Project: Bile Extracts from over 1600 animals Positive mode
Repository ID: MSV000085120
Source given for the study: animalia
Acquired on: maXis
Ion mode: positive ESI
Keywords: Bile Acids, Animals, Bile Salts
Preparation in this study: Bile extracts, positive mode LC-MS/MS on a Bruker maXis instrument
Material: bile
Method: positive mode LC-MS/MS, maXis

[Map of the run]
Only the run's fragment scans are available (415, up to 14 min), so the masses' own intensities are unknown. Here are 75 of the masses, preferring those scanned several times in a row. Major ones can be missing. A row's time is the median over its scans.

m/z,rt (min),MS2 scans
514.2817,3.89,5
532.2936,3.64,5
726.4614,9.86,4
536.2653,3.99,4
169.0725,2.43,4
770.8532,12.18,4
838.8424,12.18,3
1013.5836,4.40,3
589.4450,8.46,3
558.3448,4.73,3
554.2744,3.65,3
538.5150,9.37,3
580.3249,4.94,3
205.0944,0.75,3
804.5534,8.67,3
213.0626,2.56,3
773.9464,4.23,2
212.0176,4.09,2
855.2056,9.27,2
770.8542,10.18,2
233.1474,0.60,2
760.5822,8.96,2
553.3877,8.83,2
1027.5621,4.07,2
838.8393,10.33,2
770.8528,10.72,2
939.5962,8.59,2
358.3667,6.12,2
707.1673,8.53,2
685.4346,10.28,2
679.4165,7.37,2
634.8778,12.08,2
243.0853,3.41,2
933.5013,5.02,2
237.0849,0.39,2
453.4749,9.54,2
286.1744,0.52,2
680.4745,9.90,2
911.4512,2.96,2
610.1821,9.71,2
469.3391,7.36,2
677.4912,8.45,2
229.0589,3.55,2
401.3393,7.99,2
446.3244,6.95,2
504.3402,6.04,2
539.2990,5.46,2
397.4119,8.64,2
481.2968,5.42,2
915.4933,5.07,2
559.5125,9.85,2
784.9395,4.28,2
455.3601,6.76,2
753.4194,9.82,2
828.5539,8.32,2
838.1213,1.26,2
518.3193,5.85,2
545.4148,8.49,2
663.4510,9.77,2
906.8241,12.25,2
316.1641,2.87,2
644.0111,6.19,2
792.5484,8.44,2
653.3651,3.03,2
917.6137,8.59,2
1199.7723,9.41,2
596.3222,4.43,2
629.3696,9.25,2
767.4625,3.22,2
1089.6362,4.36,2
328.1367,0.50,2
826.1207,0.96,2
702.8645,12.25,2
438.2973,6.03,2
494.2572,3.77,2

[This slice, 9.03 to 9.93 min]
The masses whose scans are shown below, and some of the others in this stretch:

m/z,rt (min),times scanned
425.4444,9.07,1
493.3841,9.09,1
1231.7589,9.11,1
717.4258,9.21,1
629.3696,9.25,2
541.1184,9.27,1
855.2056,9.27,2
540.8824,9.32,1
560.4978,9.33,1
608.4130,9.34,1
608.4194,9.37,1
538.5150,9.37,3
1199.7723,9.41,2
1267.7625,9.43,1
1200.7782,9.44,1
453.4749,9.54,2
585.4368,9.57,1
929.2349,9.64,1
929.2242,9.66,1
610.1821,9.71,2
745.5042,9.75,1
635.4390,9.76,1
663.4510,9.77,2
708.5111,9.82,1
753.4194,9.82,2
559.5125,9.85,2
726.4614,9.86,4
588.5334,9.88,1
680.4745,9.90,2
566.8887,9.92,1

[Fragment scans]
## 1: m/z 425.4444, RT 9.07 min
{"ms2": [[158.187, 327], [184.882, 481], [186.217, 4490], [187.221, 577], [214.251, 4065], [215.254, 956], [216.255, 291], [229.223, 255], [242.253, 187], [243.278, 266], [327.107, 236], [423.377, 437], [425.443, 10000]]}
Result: Composition C27H57N2O+; not identified further. A better scan would help confirm this.

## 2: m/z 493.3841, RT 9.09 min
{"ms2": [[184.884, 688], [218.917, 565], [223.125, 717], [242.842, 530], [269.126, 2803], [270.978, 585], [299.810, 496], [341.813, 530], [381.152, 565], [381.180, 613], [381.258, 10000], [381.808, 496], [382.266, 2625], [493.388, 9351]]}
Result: Likely formula C28H54O5 ([M+Na]+, ion C28H54NaO5+). A better scan would help confirm this.
Peaks: 381.258 = C20H38NaO5+; 493.388 = precursor
Chance of each structure for C28H54O5 [M+Na]+: 2-ethylhexyl 6-[6-(2-ethylhexoxy)-6-oxohexoxy]hexanoate, CCCCC(CC)COC(=O)CCCCCOCCCCCC(=O)OCC(CC)CCCC (0.17); none of these (0.83)

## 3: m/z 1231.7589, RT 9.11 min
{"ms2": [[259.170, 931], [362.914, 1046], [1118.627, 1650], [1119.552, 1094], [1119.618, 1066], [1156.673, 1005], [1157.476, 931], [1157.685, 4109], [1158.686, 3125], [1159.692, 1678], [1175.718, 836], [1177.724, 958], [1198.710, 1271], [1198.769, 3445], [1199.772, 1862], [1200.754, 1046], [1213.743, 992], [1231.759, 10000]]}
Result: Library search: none. Formula: undetermined. Mass differences fit H2O to 1213.743, 3 H2O to 1177.724.

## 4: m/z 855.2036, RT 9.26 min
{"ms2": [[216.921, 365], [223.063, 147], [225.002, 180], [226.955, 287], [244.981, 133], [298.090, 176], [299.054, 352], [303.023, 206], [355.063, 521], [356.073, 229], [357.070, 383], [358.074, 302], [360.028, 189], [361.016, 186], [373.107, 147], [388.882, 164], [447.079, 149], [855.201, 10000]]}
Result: Tentative composition C42H40NaO18+. A better scan would help confirm this.

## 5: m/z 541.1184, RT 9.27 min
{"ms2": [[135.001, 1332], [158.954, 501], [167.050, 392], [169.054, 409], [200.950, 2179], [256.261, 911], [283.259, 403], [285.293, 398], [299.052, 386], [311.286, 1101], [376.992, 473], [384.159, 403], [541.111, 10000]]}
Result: Likely siloxane background ion. A better scan would help confirm this.

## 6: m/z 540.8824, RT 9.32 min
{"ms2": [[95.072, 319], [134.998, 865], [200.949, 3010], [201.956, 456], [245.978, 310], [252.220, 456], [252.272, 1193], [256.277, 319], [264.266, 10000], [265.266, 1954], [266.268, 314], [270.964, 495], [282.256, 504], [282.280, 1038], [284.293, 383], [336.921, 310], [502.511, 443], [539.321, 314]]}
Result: Likely inorganic or metal-containing ion. A better scan would help confirm this.

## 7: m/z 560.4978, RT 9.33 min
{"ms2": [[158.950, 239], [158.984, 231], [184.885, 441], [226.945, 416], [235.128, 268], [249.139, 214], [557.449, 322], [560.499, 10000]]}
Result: Composition C34H67NNaO3+; not identified further. Another ion of the same compound would help confirm this.

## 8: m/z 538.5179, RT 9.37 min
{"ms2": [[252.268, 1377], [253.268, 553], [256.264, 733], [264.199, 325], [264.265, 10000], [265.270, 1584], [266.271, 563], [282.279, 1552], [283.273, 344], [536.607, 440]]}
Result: The fragments point to ceramide: Cer 18:1;O2/16:0, C34H67NO3, [M+H]+. Double-bond positions are not determined.
Peaks: 252.268 = C17H34N+; 256.264 = C16H34NO+; 264.265 = C18H34N+; 282.279 = C18H36NO+

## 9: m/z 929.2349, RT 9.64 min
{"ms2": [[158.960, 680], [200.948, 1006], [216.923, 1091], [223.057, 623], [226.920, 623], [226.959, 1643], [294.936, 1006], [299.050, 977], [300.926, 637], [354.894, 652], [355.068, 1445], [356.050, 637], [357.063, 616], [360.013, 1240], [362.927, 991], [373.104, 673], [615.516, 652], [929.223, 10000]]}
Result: Likely siloxane background ion. A better scan would help confirm this.

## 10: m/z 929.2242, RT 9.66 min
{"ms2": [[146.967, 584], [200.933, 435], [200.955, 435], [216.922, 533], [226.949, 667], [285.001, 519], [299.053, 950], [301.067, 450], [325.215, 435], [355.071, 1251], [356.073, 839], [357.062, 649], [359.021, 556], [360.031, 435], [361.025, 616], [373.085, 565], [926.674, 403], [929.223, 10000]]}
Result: Likely siloxane background ion. A better scan would help confirm this.

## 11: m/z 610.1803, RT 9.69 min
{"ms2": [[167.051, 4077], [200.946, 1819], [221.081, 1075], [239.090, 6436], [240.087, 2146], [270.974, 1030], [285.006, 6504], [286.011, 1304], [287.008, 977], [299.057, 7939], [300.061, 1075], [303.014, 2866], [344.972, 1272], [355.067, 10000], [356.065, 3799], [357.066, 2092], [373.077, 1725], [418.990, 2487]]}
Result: Likely siloxane background ion. A better scan would help confirm this.

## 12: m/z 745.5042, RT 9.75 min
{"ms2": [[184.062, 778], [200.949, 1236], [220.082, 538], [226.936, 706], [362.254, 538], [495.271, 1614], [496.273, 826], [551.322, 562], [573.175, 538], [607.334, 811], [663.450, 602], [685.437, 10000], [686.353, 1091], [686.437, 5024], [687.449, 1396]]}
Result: Tentative composition C39H74N2O9P+. A better scan would help confirm this.
Peaks: 184.062 = C8H10NO4+; 220.082 = C8H14NO6+; 226.936 = C2N2O9P+; 362.254 = C18H36NO6+; 495.271 = C23H44O9P+; 685.437 = C37H66O9P+ loss of C2H8N2; 686.437 = C36H65NO9P+ loss of C3H9N

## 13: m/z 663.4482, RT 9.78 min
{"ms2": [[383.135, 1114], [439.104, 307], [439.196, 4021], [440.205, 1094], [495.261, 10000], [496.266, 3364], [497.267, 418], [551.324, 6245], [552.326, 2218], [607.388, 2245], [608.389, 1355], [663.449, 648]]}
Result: Likely Tris(2,4-di-tert-butylphenyl)phosphate, CC(C)(C)c1ccc(OP(=O)(Oc2ccc(C(C)(C)C)cc2C(C)(C)C)Oc2ccc(C(C)(C)C)cc2C(C)(C)C)c(C(C)(C)C)c1 (C42H63O4P, [M+H]+).
Peaks: 495.261 = C30H40O4P+; 551.324 = C34H48O4P+; 607.388 = C38H56O4P+ loss of C4H8; 663.449 = precursor
Chance of each structure for C42H63O4P [M+H]+: Tris(2,4-di-tert-butylphenyl)phosphate, CC(C)(C)c1ccc(OP(=O)(Oc2ccc(C(C)(C)C)cc2C(C)(C)C)Oc2ccc(C(C)(C)C)cc2C(C)(C)C)c(C(C)(C)C)c1 (0.84); none of these (0.16)

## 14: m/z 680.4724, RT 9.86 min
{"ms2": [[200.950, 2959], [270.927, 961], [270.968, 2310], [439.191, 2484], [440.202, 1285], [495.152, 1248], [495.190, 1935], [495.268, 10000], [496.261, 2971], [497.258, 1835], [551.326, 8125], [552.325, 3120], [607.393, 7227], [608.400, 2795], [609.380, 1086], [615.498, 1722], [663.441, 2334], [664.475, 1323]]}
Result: Tentative composition C42H67NO4P+. A better scan would help confirm this.
Peaks: 440.202 = C25H31NO4P+; 495.268 = C30H40O4P+; 496.261 = C29H39NO4P+; 551.326 = C34H48O4P+; 552.325 = C33H47NO4P+; 607.393 = C38H56O4P+ loss of C4H11N

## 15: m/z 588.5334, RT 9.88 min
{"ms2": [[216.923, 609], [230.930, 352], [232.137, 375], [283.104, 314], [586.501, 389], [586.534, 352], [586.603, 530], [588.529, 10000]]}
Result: Likely inorganic or metal-containing ion. A better scan would help confirm this.

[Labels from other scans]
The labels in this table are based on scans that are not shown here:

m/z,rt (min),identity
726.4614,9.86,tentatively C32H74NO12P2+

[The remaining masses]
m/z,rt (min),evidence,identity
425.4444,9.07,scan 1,probably C27H57N2O+
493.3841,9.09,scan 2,probably C28H54O5 [M+Na]+
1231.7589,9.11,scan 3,not assigned
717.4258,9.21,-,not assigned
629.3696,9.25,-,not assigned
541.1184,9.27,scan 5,probably a siloxane background ion
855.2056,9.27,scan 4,tentatively C42H40NaO18+
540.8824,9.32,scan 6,probably an inorganic or metal-containing ion
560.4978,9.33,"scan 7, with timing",probably [M+Na]+ of the molecule that gives 538.5150 (Cer 18:1;O2/16:0)
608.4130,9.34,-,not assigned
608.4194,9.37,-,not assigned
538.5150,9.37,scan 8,"Cer 18:1;O2/16:0, C34H67NO3 [M+H]+"
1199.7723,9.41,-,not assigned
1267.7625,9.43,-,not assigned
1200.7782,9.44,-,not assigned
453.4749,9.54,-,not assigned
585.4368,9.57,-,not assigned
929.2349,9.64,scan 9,probably a siloxane background ion
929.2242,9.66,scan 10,probably a siloxane background ion
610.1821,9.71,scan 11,probably a siloxane background ion
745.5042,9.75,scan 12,tentatively C39H74N2O9P+
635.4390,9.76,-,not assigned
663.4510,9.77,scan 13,"likely Tris(2,4-di-tert-butylphenyl)phosphate, C42H63O4P [M+H]+, usually a lab contaminant"
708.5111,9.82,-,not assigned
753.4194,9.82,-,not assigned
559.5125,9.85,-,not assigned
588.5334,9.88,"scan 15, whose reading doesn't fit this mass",not assigned
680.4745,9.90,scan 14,tentatively C42H67NO4P+
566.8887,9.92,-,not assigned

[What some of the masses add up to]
- At 9.37 min, 2 masses probably come from one molecule, Cer 18:1;O2/16:0 (C34H67NO3): 538.5150 [M+H]+ and 560.4978 [M+Na]+.